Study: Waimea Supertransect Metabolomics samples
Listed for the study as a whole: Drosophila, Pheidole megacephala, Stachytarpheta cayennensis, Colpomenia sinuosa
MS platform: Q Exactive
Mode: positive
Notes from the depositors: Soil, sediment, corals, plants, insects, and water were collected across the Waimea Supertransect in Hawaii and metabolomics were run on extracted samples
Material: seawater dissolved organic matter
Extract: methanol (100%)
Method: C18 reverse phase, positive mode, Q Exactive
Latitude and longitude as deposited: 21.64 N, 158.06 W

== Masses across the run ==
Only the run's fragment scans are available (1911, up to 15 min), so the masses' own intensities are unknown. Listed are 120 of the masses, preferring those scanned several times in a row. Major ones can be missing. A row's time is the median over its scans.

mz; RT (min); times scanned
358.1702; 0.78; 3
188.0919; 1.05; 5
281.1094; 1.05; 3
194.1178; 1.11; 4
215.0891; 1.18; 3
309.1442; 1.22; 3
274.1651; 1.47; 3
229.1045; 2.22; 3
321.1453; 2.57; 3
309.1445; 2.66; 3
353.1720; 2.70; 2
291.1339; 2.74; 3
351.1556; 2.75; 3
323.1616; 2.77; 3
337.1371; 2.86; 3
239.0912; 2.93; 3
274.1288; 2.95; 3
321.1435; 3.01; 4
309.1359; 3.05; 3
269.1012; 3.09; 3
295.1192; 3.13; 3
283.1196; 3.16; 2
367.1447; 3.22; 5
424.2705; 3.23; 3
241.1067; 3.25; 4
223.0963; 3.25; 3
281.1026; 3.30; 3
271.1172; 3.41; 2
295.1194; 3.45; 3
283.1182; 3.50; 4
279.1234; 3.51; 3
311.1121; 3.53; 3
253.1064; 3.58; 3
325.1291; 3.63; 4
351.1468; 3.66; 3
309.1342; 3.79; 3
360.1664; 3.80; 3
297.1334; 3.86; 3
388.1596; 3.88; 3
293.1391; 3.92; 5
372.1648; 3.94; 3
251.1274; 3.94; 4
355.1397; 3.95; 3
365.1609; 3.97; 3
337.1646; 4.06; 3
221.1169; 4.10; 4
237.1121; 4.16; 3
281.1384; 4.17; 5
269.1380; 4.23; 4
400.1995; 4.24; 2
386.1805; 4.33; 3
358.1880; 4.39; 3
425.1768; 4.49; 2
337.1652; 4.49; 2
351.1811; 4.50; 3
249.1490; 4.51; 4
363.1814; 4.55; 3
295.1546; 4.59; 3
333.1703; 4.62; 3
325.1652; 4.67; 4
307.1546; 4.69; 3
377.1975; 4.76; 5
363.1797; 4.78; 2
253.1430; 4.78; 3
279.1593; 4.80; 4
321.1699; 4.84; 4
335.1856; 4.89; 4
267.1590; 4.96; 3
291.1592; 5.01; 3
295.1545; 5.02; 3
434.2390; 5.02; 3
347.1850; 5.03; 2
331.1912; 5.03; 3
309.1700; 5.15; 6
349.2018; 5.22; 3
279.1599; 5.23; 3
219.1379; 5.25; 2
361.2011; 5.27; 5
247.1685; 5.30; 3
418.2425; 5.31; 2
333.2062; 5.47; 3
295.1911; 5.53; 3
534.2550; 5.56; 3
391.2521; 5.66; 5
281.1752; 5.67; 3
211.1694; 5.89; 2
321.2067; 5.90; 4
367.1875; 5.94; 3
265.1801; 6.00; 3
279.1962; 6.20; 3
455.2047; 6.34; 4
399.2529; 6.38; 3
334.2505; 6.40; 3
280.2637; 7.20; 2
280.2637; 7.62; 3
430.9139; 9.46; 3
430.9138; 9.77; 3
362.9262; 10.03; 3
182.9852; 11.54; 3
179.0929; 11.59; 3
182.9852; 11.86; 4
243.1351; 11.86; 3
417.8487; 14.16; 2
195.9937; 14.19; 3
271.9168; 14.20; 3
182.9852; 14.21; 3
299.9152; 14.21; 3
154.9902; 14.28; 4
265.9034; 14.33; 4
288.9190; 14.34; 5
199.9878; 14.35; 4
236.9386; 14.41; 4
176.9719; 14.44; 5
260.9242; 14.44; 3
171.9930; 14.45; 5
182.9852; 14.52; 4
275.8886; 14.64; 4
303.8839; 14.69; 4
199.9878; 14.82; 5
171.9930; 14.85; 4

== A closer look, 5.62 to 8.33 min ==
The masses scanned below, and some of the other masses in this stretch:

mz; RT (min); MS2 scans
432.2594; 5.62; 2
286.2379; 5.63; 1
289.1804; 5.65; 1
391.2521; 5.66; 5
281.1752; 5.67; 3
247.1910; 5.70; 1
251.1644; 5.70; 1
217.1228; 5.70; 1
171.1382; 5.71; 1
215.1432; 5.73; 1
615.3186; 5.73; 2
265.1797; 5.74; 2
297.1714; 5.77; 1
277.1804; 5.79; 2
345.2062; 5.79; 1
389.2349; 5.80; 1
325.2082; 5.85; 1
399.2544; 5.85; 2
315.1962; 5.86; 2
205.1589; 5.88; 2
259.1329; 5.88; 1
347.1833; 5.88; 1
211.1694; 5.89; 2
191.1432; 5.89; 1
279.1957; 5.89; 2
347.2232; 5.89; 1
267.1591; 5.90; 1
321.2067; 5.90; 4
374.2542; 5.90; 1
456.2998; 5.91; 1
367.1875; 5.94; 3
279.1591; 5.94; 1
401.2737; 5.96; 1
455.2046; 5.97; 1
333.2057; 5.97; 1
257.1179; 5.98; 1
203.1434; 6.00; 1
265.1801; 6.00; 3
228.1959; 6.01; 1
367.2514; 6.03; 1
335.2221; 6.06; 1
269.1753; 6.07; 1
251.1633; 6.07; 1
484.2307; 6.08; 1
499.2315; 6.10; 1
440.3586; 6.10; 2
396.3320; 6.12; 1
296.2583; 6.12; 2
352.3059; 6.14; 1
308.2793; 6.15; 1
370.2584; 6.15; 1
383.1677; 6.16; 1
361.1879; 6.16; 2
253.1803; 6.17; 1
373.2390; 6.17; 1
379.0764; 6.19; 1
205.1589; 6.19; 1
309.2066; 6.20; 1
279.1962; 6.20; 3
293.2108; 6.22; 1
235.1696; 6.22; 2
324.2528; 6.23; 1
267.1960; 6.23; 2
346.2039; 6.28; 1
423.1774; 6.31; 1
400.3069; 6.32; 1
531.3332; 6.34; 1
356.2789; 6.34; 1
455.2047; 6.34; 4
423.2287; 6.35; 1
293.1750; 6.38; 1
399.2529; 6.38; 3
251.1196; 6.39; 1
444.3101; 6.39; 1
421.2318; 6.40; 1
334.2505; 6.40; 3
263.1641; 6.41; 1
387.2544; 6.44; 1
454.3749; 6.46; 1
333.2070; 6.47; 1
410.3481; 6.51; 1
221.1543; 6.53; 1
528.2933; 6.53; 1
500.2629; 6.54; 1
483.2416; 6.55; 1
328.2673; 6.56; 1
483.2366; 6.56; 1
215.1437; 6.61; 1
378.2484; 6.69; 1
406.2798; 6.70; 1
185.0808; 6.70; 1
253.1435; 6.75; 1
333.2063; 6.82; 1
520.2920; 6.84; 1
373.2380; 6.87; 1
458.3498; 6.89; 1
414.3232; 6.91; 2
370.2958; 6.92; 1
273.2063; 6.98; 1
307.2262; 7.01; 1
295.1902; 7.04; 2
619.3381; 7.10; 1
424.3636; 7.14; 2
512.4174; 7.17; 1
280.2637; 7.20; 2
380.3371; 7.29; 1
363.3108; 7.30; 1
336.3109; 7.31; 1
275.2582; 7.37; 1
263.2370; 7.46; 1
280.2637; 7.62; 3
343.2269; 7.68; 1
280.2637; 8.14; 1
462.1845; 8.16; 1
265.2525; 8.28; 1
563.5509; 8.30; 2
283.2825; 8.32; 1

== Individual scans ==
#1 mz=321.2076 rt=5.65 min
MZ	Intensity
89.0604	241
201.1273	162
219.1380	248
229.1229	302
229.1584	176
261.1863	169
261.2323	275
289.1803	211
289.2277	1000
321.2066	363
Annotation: Ion formula C19H29O4+; adduct and structure open.
Peak assignments:
- 201.1273 C14H17O+
- 219.1380 C14H19O2+
- 261.1863 C17H25O2+
- 289.1803 C18H25O3+
- 321.2066 C19H29O4+ precursor

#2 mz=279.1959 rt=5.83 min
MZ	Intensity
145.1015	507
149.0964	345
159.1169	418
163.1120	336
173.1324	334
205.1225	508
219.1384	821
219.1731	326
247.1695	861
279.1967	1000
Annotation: Ion formula C17H27O3+; adduct and structure open.
Peak assignments:
- 145.1015 C11H13+
- 149.0964 C10H13O+
- 159.1169 C12H15+
- 163.1120 C11H15O+
- 173.1324 C13H17+
- 205.1225 C13H17O2+
- 219.1384 C14H19O2+
- 247.1695 C16H23O2+
- 279.1967 C17H27O3+ precursor

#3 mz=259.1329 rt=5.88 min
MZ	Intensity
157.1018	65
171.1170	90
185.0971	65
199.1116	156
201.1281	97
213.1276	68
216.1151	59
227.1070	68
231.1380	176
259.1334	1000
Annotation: Ion formula C16H19O3+; adduct and structure open.
Peak assignments:
- 157.1018 C12H13+
- 171.1170 C13H15+
- 185.0971 C13H13O+
- 199.1116 C14H15O+
- 201.1281 C14H17O+
- 213.1276 C15H17O+
- 216.1151 C14H16O2+•
- 227.1070 C15H15O2+
- 231.1380 C15H19O2+
- 259.1334 C16H19O3+ precursor

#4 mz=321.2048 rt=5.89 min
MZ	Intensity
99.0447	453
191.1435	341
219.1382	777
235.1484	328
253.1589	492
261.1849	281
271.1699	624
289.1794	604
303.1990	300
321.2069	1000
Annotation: Ion formula C19H29O4+; adduct and structure open.
Peak assignments:
- 99.0447 C5H7O2+
- 191.1435 C13H19O+
- 219.1382 C14H19O2+
- 235.1484 C18H19+
- 253.1589 C18H21O+
- 261.1849 C17H25O2+
- 271.1699 C18H23O2+
- 321.2069 C19H29O4+ precursor

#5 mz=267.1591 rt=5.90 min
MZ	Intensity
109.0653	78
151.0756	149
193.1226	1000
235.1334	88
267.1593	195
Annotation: Ion formula C15H23O4+; adduct and structure open.
Peak assignments:
- 109.0653 C7H9O+
- 151.0756 C9H11O2+
- 193.1226 C12H17O2+
- 235.1334 C14H19O3+
- 267.1593 C15H23O4+ precursor

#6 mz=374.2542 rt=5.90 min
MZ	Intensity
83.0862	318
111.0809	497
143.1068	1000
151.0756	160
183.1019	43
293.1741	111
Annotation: C19H36NO6+; most likely C19H32O6 as [M+NH4]+. No structure assigned.
Peak assignments:
- 83.0862 C6H11+
- 111.0809 C7H11O+
- 143.1068 C8H15O2+
- 151.0756 C9H11O2+
- 183.1019 C10H15O3+

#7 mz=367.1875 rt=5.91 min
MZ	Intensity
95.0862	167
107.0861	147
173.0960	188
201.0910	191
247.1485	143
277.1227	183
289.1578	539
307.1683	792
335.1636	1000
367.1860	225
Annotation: C21H28NaO4+; most likely C21H28O4 as [M+Na]+. No structure assigned.
Peak assignments:
- 95.0862 C7H11+
- 107.0861 C8H11+
- 173.0960 C12H13O+
- 201.0910 C13H13O2+
- 247.1485 C19H19+
- 289.1578 C19H22NaO+
- 307.1683 C19H24NaO2+
- 335.1636 C20H24NaO3+
- 367.1860 C21H28NaO4+ precursor

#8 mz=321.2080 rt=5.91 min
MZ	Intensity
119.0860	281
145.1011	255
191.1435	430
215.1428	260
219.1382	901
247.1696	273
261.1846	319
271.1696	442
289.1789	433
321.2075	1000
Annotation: Likely calcium adduct ion: CaC18H33O2+.

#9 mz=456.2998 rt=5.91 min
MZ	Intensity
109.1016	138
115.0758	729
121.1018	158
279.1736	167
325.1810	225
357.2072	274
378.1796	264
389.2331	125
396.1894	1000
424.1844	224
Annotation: By mass alone: 121.1018 C9H13+, 115.0758 C6H11O2+, 109.1016 C8H13+.

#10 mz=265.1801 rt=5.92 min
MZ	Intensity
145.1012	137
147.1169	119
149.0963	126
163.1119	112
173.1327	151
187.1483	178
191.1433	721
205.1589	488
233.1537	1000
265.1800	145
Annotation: C16H25O3+; most likely C16H24O3 as [M+H]+. No structure assigned.
Peak assignments:
- 145.1012 C11H13+
- 147.1169 C11H15+
- 149.0963 C10H13O+
- 163.1119 C11H15O+
- 173.1327 C13H17+
- 187.1483 C14H19+
- 191.1433 C13H19O+
- 205.1589 C14H21O+
- 233.1537 C15H21O2+
- 265.1800 C16H25O3+ precursor

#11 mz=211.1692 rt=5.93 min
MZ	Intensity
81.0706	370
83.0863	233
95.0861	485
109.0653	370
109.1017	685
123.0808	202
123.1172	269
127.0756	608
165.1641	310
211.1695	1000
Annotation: C13H23O2+; most likely C13H22O2 as [M+H]+. No structure assigned.
Peak assignments:
- 81.0706 C6H9+
- 83.0863 C6H11+
- 95.0861 C7H11+
- 109.0653 C7H9O+
- 109.1017 C8H13+
- 123.0808 C8H11O+
- 123.1172 C9H15+
- 127.0756 C7H11O2+
- 165.1641 C12H21+
- 211.1695 C13H23O2+ precursor

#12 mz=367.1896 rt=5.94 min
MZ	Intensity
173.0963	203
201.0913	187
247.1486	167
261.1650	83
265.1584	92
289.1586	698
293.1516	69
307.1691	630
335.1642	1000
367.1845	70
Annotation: C21H28NaO4+; most likely C21H28O4 as [M+Na]+. No structure assigned.
Peak assignments:
- 173.0963 C12H13O+
- 201.0913 C13H13O2+
- 247.1486 C19H19+
- 261.1650 C20H21+
- 265.1584 C17H22NaO+
- 293.1516 C18H22NaO2+
- 307.1691 C19H24NaO2+
- 335.1642 C20H24NaO3+

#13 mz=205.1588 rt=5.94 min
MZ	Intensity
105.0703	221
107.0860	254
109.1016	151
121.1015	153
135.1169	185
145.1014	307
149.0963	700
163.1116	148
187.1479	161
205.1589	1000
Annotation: Ion formula C14H21O+; adduct and structure open.
Peak assignments:
- 105.0703 C8H9+
- 107.0860 C8H11+
- 109.1016 C8H13+
- 121.1015 C9H13+
- 135.1169 C10H15+
- 145.1014 C11H13+
- 149.0963 C10H13O+
- 163.1116 C11H15O+
- 187.1479 C14H19+
- 205.1589 C14H21O+ precursor

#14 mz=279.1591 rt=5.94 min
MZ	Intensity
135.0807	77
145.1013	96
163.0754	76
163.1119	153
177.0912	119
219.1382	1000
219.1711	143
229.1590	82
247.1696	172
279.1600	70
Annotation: C16H23O4+; most likely C16H22O4 as [M+H]+. No structure assigned.
Peak assignments:
- 135.0807 C9H11O+
- 145.1013 C11H13+
- 163.0754 C10H11O2+
- 163.1119 C11H15O+
- 177.0912 C11H13O2+
- 219.1382 C14H19O2+
- 279.1600 C16H23O4+ precursor

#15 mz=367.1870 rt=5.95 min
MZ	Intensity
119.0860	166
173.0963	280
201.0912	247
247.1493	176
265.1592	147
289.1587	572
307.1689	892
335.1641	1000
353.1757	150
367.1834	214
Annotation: C21H28NaO4+; most likely C21H28O4 as [M+Na]+. No structure assigned.
Peak assignments:
- 119.0860 C9H11+
- 173.0963 C12H13O+
- 201.0912 C13H13O2+
- 247.1493 C19H19+
- 265.1592 C19H21O+
- 307.1689 C19H24NaO2+
- 335.1641 C20H24NaO3+

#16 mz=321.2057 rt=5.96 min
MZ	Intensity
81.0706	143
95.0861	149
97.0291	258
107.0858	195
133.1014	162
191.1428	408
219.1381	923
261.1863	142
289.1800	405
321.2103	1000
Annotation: Neutral losses: CH4O to 289.1800, C2H4O2 to 261.1863. By mass alone: 133.1014 C10H13+, 107.0858 C8H11+, 97.0291 C5H5O2+, 95.0861 C7H11+, 81.0706 C6H9+.

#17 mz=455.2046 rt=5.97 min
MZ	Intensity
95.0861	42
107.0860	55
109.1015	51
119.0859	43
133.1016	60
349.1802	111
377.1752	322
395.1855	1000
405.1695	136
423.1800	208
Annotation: C24H32NaO7+; most likely C24H32O7 as [M+Na]+. No structure assigned.
Ranked candidates for C24H32O7 [M+Na]+:
- Atranone F, CC(=O)OC1C(C)=CCC2C(C(C)C)=CC(=O)OC2(C)CCC(C)=C2OC(=O)CC21O, p=0.06
- Gelomulide O, CC(=O)OC1CC(OC(C)=O)C2(C)C(CCC34OC3C3=C(C)C(=O)OC3CC42)C1(C)C, p=0.04
- not listed, p=0.90
Peak assignments:
- 95.0861 C7H11+
- 107.0860 C8H11+
- 109.1015 C8H13+
- 119.0859 C9H11+
- 133.1016 C10H13+
- 395.1855 C22H28NaO5+
- 423.1800 C23H28NaO6+

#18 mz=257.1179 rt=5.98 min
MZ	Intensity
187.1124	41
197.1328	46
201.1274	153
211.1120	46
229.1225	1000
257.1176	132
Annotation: Ion formula C16H17O3+; adduct and structure open.
Peak assignments:
- 187.1124 C13H15O+
- 201.1274 C14H17O+
- 211.1120 C15H15O+
- 229.1225 C15H17O2+
- 257.1176 C16H17O3+ precursor

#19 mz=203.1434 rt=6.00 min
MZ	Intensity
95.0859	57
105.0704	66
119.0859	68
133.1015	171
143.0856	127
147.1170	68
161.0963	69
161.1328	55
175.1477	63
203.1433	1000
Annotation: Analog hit: 3-(2-methylpropyl)-3a,4,5,6-tetrahydro-2-benzofuran-1(3h)-one | CC(C)CC1OC(=O)C2=CCCCC21 | [M+H-H2O]+ | delta +26.0157 | +C2H2. That gives C14H19O+. Reads as C2H2 more (two carbons and a double bond). The scaffold is a hypothesis.
Peak assignments:
- 95.0859 C7H11+
- 105.0704 C8H9+
- 119.0859 C9H11+
- 133.1015 C10H13+
- 143.0856 C11H11+
- 147.1170 C11H15+
- 161.0963 C11H13O+
- 161.1328 C12H17+
- 203.1433 C14H19O+ precursor

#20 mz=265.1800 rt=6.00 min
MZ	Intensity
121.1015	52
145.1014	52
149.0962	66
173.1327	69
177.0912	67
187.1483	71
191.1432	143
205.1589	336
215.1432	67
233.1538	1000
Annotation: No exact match. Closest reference: 9a-hydroxy-3,4a,5-trimethyl-5,6,7,8,8a,9-hexahydro-4H-benzo[f][1]benzofuran-2-one, CC1=C2CC3(C)C(C)CCCC3CC2(O)OC1=O ([M+H]+ 251.1642), shifted by +14.0157 (+CH2). So [M+H]+ of C16H24O3. The formula is firmer than the structure.
Peak assignments:
- 121.1015 C9H13+
- 145.1014 C11H13+
- 149.0962 C10H13O+
- 173.1327 C13H17+
- 177.0912 C11H13O2+
- 187.1483 C14H19+
- 205.1589 C14H21O+
- 215.1432 C15H19O+
- 233.1538 C15H21O2+

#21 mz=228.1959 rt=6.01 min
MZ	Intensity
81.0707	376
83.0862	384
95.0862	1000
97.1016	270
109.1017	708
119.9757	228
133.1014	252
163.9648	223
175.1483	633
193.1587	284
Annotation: Ion formula C13H26NO2+; adduct and structure open. Class: Fatty Acyls.
Peak assignments:
- 81.0707 C6H9+
- 83.0862 C6H11+
- 95.0862 C7H11+
- 97.1016 C7H13+
- 109.1017 C8H13+
- 133.1014 C10H13+
- 175.1483 C13H19+
- 193.1587 C13H21O+

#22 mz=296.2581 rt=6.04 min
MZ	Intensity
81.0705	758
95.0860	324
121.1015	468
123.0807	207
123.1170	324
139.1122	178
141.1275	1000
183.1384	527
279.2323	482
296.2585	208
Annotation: Ion formula C18H34NO2+; adduct and structure open.
Peak assignments:
- 81.0705 C6H9+
- 95.0860 C7H11+
- 121.1015 C9H13+
- 123.0807 C8H11O+
- 123.1170 C9H15+
- 139.1122 C9H15O+
- 141.1275 C9H17O+
- 183.1384 C11H19O2+
- 279.2323 C18H31O2+
- 296.2585 C18H34NO2+ precursor

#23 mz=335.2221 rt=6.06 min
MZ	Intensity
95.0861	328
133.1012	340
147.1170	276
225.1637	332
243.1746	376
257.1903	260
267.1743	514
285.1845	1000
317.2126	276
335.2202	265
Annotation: Ion formula C20H31O4+; adduct and structure open.
Peak assignments:
- 95.0861 C7H11+
- 133.1012 C10H13+
- 147.1170 C11H15+
- 225.1637 C17H21+
- 243.1746 C17H23O+
- 257.1903 C18H25O+
- 267.1743 C19H23O+
- 317.2126 C20H29O3+
- 335.2202 C20H31O4+ precursor

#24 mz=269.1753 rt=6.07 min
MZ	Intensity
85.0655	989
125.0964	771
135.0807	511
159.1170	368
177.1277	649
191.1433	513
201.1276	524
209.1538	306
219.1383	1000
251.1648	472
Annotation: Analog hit: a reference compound | CC(C(=O)O)=C1CCC2(C)CCC(=O)C(C)C2C1=O | [M+H]+ | delta +4.0313 | +H4. So [M+H]+ of C15H24O4. The link is tentative.
Peak assignments:
- 125.0964 C8H13O+
- 135.0807 C9H11O+
- 159.1170 C12H15+
- 177.1277 C12H17O+
- 191.1433 C13H19O+
- 201.1276 C14H17O+
- 209.1538 C13H21O2+
- 219.1383 C14H19O2+
- 251.1648 C15H23O3+

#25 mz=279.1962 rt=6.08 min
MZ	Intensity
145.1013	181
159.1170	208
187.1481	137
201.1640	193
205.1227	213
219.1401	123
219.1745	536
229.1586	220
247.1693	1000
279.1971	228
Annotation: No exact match. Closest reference: Methyl jasmonate, CCC=CCC1C(=O)CCC1CC(=O)OC ([M+H]+ 225.1485), shifted by +54.0470 (+C4H6). That gives C17H26O3 ([M+H]+). The scaffold is a hypothesis.
Peak assignments:
- 145.1013 C11H13+
- 159.1170 C12H15+
- 187.1481 C14H19+
- 201.1640 C15H21+
- 205.1227 C13H17O2+
- 219.1745 C15H23O+
- 229.1586 C16H21O+
- 247.1693 C16H23O2+
- 279.1971 C17H27O3+ precursor

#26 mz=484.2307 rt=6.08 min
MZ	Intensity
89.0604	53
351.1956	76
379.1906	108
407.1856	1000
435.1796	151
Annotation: By mass alone: 89.0604 C4H9O2+. Candidate ion formulas, none certain: C25H35NNaO7+ 0.23.

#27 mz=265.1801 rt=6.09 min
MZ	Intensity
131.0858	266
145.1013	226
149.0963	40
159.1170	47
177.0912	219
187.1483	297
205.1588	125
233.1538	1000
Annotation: Level 3: related to the [M+H]+ ion of 9a-hydroxy-3,4a,5-trimethyl-5,6,7,8,8a,9-hexahydro-4H-benzo[f][1]benzofuran-2-one, CC1=C2CC3(C)C(C)CCCC3CC2(O)OC1=O, with +CH2 (+14.0157 Da). Likely C16H24O3, observed as [M+H]+. The scaffold is a hypothesis.
Peak assignments:
- 131.0858 C10H11+
- 145.1013 C11H13+
- 149.0963 C10H13O+
- 159.1170 C12H15+
- 177.0912 C11H13O2+
- 187.1483 C14H19+
- 205.1588 C14H21O+
- 233.1538 C15H21O2+

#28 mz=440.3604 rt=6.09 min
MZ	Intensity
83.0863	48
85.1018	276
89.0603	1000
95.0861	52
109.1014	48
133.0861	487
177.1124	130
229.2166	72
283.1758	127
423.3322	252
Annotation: C22H50NO7+; most likely C22H46O7 as [M+NH4]+. No structure assigned. Class: Organooxygen compounds.
Ranked candidates for C22H46O7 [M+NH4]+:
- CCCCCCCCCCOCCOCCOCCOCCOCCOCCO, p=0.44
- CC(C)CCCCCCCOCCOCCOCCOCCOCCOCCO, p=0.05
- not listed, p=0.51
Peak assignments:
- 83.0863 C6H11+
- 85.1018 C6H13+
- 89.0603 C4H9O2+
- 95.0861 C7H11+
- 109.1014 C8H13+
- 133.0861 C6H13O3+
- 177.1124 C8H17O4+
- 229.2166 C14H29O2+
- 283.1758 C12H27O7+
- 423.3322 C22H47O7+

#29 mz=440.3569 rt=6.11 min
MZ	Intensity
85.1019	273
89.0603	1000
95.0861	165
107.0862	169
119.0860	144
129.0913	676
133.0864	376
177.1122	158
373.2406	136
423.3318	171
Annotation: C22H50NO7+; most likely C22H46O7 as [M+NH4]+. No structure assigned. Class: Organooxygen compounds.
Ranked candidates for C22H46O7 [M+NH4]+:
- CCCCCCCCCCOCCOCCOCCOCCOCCOCCO, p=0.35
- not listed, p=0.65
Peak assignments:
- 85.1019 C6H13+
- 89.0603 C4H9O2+
- 95.0861 C7H11+
- 107.0862 C8H11+
- 119.0860 C9H11+
- 129.0913 C7H13O2+
- 133.0864 C6H13O3+
- 177.1122 C8H17O4+
- 423.3318 C22H47O7+

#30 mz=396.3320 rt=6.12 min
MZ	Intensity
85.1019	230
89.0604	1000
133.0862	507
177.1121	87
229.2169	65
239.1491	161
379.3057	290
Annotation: C20H46NO6+; most likely C20H42O6 as [M+NH4]+. No structure assigned. Class: Organooxygen compounds.
Ranked candidates for C20H42O6 [M+NH4]+:
- 2-[2-[2-[2-(2-decoxyethoxy)ethoxy]ethoxy]ethoxy]ethanol, CCCCCCCCCCOCCOCCOCCOCCOCCO, p=0.52
- CCCCC(C)CCCCOCCOCCOCCOCCOCCO, p=0.06
- CCCCCCC(C)CCOCCOCCOCCOCCOCCO, p=0.05
- CC(C)CCCCCCCOCCOCCOCCOCCOCCO, p=0.04
- CCCCCC(C)CCCOCCOCCOCCOCCOCCO, p=0.04
- not listed, p=0.29
Peak assignments:
- 85.1019 C6H13+
- 89.0604 C4H9O2+
- 133.0862 C6H13O3+
- 177.1121 C8H17O4+
- 239.1491 C10H23O6+
- 379.3057 C20H43O6+

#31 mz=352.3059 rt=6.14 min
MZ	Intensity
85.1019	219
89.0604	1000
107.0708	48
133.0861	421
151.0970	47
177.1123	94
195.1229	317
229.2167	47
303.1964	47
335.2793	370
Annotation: C18H42NO5+; most likely C18H38O5 as [M+NH4]+. No structure assigned. Class: Organooxygen compounds.
Ranked candidates for C18H38O5 [M+NH4]+:
- 2-[2-[2-(2-decoxyethoxy)ethoxy]ethoxy]ethanol, CCCCCCCCCCOCCOCCOCCOCCO, p=0.37
- 2-[2-[2-[2-(8-methylnonoxy)ethoxy]ethoxy]ethoxy]ethanol, CC(C)CCCCCCCOCCOCCOCCOCCO, p=0.05
- not listed, p=0.58
Peak assignments:
- 85.1019 C6H13+
- 107.0708 C4H11O3+
- 151.0970 C6H15O4+
- 195.1229 C8H19O5+
- 335.2793 C18H39O5+

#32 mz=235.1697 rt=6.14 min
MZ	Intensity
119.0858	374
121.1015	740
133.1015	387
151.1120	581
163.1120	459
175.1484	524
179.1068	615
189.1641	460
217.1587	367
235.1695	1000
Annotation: Ion formula C15H23O2+; adduct and structure open.
Peak assignments:
- 119.0858 C9H11+
- 121.1015 C9H13+
- 133.1015 C10H13+
- 151.1120 C10H15O+
- 163.1120 C11H15O+
- 175.1484 C13H19+
- 179.1068 C11H15O2+
- 189.1641 C14H21+
- 217.1587 C15H21O+
- 235.1695 C15H23O2+ precursor

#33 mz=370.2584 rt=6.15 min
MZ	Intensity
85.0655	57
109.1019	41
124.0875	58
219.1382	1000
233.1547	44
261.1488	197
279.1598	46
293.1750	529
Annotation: C20H36NO5+; most likely C20H32O5 as [M+NH4]+. No structure assigned. Some main peaks are unassigned, so the spectrum may be mixed.

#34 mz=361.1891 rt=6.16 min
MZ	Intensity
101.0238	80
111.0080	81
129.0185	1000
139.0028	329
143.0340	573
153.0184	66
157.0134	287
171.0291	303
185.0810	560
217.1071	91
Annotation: Best formula C21H26N2O2 as [M+Na]+; not identified further.
Peak assignments:
- 129.0185 C6H4NNaO+•
- 143.0340 C7H6NNaO+•
- 157.0134 C7H4NNaO2+•
- 171.0291 C8H6NNaO2+•
- 185.0810 C10H12NNaO+•

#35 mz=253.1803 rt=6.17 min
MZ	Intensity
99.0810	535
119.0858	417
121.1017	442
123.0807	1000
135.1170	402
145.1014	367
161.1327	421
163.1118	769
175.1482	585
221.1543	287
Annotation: C15H25O3+; most likely C15H24O3 as [M+H]+. No structure assigned.
Peak assignments:
- 99.0810 C6H11O+
- 119.0858 C9H11+
- 121.1017 C9H13+
- 123.0807 C8H11O+
- 135.1170 C10H15+
- 161.1327 C12H17+
- 163.1118 C11H15O+
- 175.1482 C13H19+
- 221.1543 C14H21O2+

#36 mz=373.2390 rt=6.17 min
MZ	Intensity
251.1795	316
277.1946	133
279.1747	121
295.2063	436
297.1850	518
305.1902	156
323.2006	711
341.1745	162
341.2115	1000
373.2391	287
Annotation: Tentative composition C23H33O4+. This spectrum alone may not be enough to confirm it.
Peak assignments:
- 251.1795 C19H23+
- 279.1747 C20H23O+
- 295.2063 C21H27O+
- 297.1850 C20H25O2+
- 305.1902 C22H25O+
- 323.2006 C22H27O2+
- 341.2115 C22H29O3+
- 373.2391 C23H33O4+ precursor

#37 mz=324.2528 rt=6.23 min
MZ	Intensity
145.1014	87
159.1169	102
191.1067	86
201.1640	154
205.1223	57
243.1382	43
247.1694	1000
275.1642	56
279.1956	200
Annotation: C19H34NO3+; most likely C19H30O3 as [M+NH4]+. No structure assigned.
Peak assignments:
- 145.1014 C11H13+
- 159.1169 C12H15+
- 247.1694 C16H23O2+
- 279.1956 C17H27O3+

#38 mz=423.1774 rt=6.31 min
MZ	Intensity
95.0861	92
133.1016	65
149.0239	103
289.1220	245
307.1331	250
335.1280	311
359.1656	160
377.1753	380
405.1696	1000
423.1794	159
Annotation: Tentative composition C23H28NaO6+.
Peak assignments:
- 95.0861 C7H11+
- 133.1016 C10H13+
- 149.0239 C8H5O3+
- 289.1220 C18H18NaO2+
- 377.1753 C22H26NaO4+
- 405.1696 C23H26NaO5+
- 423.1794 C23H28NaO6+ precursor

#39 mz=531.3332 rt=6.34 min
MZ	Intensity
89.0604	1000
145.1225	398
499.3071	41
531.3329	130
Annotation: By mass alone: 89.0604 C4H9O2+. Candidate ion formulas, none certain: C31H47O7+ 0.24.

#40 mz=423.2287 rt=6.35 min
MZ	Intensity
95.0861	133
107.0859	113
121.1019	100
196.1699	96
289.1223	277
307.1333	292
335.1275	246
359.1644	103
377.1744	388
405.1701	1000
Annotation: By mass alone: 121.1019 C9H13+, 107.0859 C8H11+, 95.0861 C7H11+.

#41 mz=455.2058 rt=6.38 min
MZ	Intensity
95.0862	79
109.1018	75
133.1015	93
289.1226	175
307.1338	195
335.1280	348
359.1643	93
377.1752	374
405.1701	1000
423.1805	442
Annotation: Neutral losses: CH4O to 423.1805. Candidate ion formulas, none certain: C26H31O7+ 0.83. Under C26H31O7+: fragments: 423.1805 C25H27O6+, 405.1701 C25H25O5+, 377.1752 C24H25O4+, 359.1643 C24H23O3+, 335.1280 C21H19O4+, 307.1338 C20H19O3+, 289.1226 C20H17O2+, 133.1015 C10H13+, 109.1018 C8H13+, 95.0862 C7H11+.

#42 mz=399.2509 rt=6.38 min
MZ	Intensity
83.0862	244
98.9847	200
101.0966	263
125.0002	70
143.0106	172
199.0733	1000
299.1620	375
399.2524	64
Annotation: [M+H]+ of Tri(butoxyethyl)phosphate (C18H39O7P); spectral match. CCCCOCCOP(=O)(OCCOCCCC)OCCOCCCC Stereochemistry is not determined. Belongs to Organic acids and derivatives > Organic phosphoric acids and derivatives.
Peak assignments:
- 83.0862 C6H11+
- 98.9847 H4O4P+
- 101.0966 C6H13O+
- 125.0002 C2H6O4P+
- 143.0106 C2H8O5P+
- 199.0733 C6H16O5P+
- 299.1620 C12H28O6P+
- 399.2524 C18H40O7P+ precursor

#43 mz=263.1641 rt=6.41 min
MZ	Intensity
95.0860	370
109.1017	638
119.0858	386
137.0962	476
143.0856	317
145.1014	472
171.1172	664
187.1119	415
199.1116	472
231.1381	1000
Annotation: Ion formula C16H23O3+; adduct and structure open.
Peak assignments:
- 95.0860 C7H11+
- 109.1017 C8H13+
- 119.0858 C9H11+
- 137.0962 C9H13O+
- 143.0856 C11H11+
- 145.1014 C11H13+
- 171.1172 C13H15+
- 187.1119 C13H15O+
- 199.1116 C14H15O+
- 231.1381 C15H19O2+

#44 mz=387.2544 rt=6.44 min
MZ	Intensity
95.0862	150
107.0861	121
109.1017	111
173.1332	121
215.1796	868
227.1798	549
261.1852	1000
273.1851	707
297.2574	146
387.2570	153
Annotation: Tentative composition C24H35O4+.
Peak assignments:
- 95.0862 C7H11+
- 107.0861 C8H11+
- 109.1017 C8H13+
- 173.1332 C13H17+
- 215.1796 C16H23+
- 227.1798 C17H23+
- 261.1852 C17H25O2+
- 273.1851 C18H25O2+
- 297.2574 C22H33+
- 387.2570 C24H35O4+ precursor

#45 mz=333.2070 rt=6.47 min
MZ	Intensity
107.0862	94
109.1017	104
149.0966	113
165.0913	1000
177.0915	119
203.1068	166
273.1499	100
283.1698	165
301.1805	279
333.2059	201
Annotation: Ion formula C20H29O4+; adduct and structure open.
Peak assignments:
- 107.0862 C8H11+
- 109.1017 C8H13+
- 149.0966 C10H13O+
- 165.0913 C10H13O2+
- 177.0915 C11H13O2+
- 203.1068 C13H15O2+
- 273.1499 C17H21O3+
- 283.1698 C19H23O2+
- 301.1805 C19H25O3+
- 333.2059 C20H29O4+ precursor

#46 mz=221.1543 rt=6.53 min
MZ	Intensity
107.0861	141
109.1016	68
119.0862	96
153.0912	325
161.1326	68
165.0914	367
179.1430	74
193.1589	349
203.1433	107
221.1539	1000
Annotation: Ion formula C14H21O2+; adduct and structure open.
Peak assignments:
- 107.0861 C8H11+
- 109.1016 C8H13+
- 119.0862 C9H11+
- 153.0912 C9H13O2+
- 161.1326 C12H17+
- 165.0914 C10H13O2+
- 179.1430 C12H19O+
- 193.1589 C13H21O+
- 203.1433 C14H19O+
- 221.1539 C14H21O2+ precursor

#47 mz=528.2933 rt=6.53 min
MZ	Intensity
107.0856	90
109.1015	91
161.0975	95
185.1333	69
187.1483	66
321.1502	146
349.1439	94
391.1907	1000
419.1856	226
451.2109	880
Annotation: By mass alone: 109.1015 C8H13+, 107.0856 C8H11+.

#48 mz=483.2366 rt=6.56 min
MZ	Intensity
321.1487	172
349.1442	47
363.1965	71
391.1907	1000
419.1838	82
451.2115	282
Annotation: Neutral losses: CH4O to 451.2115. Candidate ion formulas, none certain: C28H35O7+ 0.51. Under C28H35O7+: fragments: 451.2115 C27H31O6+, 391.1907 C25H27O4+, 363.1965 C24H27O3+, 349.1442 C22H21O4+, 321.1487 C21H21O3+.

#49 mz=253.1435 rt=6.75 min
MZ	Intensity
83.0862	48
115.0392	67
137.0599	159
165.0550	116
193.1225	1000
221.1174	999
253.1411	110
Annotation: C14H21O4+; most likely C14H20O4 as [M+H]+. No structure assigned.
Ranked candidates for C14H20O4 [M+H]+:
- COC(=O)CCC(=O)C1=C(C)C(=O)CCC1(C)C (in silico), p=0.09
- COC(=O)C1(C)CC2C(=O)CC1(C)C(=O)C2(C)C, p=0.07
- not listed, p=0.84
Peak assignments:
- 83.0862 C6H11+
- 115.0392 C5H7O3+
- 137.0599 C8H9O2+
- 165.0550 C9H9O3+
- 193.1225 C12H17O2+
- 221.1174 C13H17O3+

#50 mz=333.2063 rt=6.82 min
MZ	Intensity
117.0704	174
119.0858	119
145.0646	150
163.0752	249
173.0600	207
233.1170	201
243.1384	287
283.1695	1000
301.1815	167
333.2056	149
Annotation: Ion formula C20H29O4+; adduct and structure open.
Peak assignments:
- 117.0704 C9H9+
- 119.0858 C9H11+
- 145.0646 C10H9O+
- 163.0752 C10H11O2+
- 173.0600 C11H9O2+
- 243.1384 C16H19O2+
- 283.1695 C19H23O2+
- 301.1815 C19H25O3+
- 333.2056 C20H29O4+ precursor

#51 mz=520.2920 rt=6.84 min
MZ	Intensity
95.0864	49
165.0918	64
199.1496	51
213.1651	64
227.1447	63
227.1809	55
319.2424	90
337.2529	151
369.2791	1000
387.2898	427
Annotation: C25H46NO8S+; most likely C25H42O8S as [M+NH4]+. No structure assigned.

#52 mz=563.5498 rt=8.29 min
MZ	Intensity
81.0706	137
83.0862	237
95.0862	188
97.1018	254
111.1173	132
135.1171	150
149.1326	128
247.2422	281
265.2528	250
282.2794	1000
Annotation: Ion formula C36H71N2O2+; adduct and structure open. Class: Fatty Acyls.
Peak assignments:
- 81.0706 C6H9+
- 83.0862 C6H11+
- 95.0862 C7H11+
- 97.1018 C7H13+
- 111.1173 C8H15+
- 135.1171 C10H15+
- 149.1326 C11H17+
- 247.2422 C18H31+
- 265.2528 C18H33O+
- 282.2794 C18H36NO+

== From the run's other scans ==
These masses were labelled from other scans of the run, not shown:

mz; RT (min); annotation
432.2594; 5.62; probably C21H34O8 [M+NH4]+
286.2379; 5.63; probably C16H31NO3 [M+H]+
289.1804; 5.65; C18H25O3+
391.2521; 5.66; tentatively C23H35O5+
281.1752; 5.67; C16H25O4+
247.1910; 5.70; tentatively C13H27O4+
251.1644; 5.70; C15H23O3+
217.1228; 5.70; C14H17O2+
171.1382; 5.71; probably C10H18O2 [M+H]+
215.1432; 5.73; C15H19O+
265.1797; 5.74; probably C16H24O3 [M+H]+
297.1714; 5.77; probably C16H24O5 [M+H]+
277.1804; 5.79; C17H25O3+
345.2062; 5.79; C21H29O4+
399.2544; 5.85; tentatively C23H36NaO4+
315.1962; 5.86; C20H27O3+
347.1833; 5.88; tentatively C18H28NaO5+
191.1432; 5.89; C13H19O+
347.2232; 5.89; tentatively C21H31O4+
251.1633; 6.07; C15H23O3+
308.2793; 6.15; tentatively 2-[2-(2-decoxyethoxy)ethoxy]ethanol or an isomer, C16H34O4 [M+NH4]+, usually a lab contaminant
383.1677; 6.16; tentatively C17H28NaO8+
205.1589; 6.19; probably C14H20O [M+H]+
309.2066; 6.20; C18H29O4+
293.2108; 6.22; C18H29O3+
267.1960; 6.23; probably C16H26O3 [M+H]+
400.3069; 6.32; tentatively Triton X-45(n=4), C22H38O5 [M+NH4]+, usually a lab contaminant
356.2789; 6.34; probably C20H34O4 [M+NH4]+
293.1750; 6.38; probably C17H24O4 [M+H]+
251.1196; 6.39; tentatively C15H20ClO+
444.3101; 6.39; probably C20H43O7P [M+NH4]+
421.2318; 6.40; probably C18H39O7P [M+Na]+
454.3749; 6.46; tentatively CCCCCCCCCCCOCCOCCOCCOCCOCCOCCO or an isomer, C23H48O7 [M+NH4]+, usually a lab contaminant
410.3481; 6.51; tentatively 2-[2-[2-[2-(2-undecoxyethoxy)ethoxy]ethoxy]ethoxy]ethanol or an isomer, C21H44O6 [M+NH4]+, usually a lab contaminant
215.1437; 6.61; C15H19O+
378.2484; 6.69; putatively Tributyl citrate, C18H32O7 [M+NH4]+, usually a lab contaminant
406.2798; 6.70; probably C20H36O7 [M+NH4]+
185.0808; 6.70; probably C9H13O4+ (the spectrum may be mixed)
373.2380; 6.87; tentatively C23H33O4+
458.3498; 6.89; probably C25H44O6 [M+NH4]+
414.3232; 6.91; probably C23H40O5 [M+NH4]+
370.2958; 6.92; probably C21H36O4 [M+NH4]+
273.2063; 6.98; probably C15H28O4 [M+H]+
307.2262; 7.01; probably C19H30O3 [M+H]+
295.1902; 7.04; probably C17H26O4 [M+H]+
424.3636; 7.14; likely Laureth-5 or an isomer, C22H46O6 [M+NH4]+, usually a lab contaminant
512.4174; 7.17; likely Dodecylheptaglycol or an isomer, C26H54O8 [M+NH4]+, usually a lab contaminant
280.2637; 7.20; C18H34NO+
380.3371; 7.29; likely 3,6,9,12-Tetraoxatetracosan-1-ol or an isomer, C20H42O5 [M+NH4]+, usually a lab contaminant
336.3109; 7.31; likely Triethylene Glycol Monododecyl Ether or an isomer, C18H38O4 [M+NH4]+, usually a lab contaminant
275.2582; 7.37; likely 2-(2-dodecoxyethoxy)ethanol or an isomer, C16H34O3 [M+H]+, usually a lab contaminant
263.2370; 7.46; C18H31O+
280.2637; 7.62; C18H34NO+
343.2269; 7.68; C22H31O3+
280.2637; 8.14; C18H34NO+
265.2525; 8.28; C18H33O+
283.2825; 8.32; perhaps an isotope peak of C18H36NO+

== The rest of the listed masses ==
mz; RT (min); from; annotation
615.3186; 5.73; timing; probably [2M+Na]+ of the molecule that gives 297.1714 (C16H24O5)
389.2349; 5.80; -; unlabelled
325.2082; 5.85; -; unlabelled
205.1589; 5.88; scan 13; C14H21O+
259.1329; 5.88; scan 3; C16H19O3+
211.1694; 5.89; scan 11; probably C13H22O2 [M+H]+
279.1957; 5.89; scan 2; C17H27O3+
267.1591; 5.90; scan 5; C15H23O4+
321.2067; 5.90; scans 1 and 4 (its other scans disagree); C19H29O4+
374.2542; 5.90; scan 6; probably C19H32O6 [M+NH4]+
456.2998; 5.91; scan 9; unlabelled
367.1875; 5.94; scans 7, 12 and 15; probably C21H28O4 [M+Na]+
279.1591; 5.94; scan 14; probably C16H22O4 [M+H]+
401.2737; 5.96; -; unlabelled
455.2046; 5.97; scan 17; probably C24H32O7 [M+Na]+
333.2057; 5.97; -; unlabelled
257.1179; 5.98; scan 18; C16H17O3+
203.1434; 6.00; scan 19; C14H19O+
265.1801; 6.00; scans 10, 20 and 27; probably C16H24O3 [M+H]+
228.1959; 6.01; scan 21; C13H26NO2+
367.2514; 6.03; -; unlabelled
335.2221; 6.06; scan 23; C20H31O4+
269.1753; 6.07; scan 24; probably C15H24O4 [M+H]+
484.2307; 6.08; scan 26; unlabelled
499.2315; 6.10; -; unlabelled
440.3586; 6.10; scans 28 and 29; probably C22H46O7 [M+NH4]+
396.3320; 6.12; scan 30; probably C20H42O6 [M+NH4]+
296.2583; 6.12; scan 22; C18H34NO2+
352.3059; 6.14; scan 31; probably C18H38O5 [M+NH4]+
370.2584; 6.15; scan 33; probably C20H32O5 [M+NH4]+ (the spectrum may be mixed)
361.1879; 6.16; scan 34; probably C21H26N2O2 [M+Na]+
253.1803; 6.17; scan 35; probably C15H24O3 [M+H]+
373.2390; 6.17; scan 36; tentatively C23H33O4+
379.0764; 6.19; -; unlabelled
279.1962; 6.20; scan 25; probably C17H26O3 [M+H]+
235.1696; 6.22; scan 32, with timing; probably [M+H-H2O]+ of the molecule that gives 253.1803 (C15H24O3)
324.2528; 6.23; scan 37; probably C19H30O3 [M+NH4]+
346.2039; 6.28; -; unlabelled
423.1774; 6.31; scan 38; tentatively C23H28NaO6+
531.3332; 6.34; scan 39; unlabelled
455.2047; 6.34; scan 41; unlabelled
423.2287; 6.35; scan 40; unlabelled
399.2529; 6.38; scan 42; putatively Tri(butoxyethyl)phosphate, C18H39O7P [M+H]+, usually a lab contaminant
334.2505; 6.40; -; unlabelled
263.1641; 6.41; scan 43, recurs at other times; C16H23O3+ (perhaps background, or a peak's tail)
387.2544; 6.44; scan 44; tentatively C24H35O4+
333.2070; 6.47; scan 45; C20H29O4+
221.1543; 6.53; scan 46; C14H21O2+
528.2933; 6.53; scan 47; unlabelled
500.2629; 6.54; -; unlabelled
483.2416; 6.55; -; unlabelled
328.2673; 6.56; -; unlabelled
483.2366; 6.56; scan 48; unlabelled
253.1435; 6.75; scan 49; probably C14H20O4 [M+H]+
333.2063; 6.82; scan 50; C20H29O4+
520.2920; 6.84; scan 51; probably C25H42O8S [M+NH4]+
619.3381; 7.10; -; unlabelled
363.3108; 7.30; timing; probably [M+H]+ of the molecule that gives 380.3371 (likely 3,6,9,12-Tetraoxatetracosan-1-ol or an isomer), usually a lab contaminant
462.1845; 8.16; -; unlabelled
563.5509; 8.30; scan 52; C36H71N2O2+

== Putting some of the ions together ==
- At 5.77 min, 2 masses probably come from one molecule, C16H24O5: 297.1714 [M+H]+ and 615.3186 [2M+Na]+.
- At 6.17 min, 2 masses probably come from one molecule, C15H24O3: 253.1803 [M+H]+ and 235.1696 [M+H-H2O]+.
- At 7.29 min, 2 masses probably come from one molecule, likely 3,6,9,12-Tetraoxatetracosan-1-ol or an isomer (C20H42O5), usually a lab contaminant: 380.3371 [M+NH4]+ and 363.3108 [M+H]+.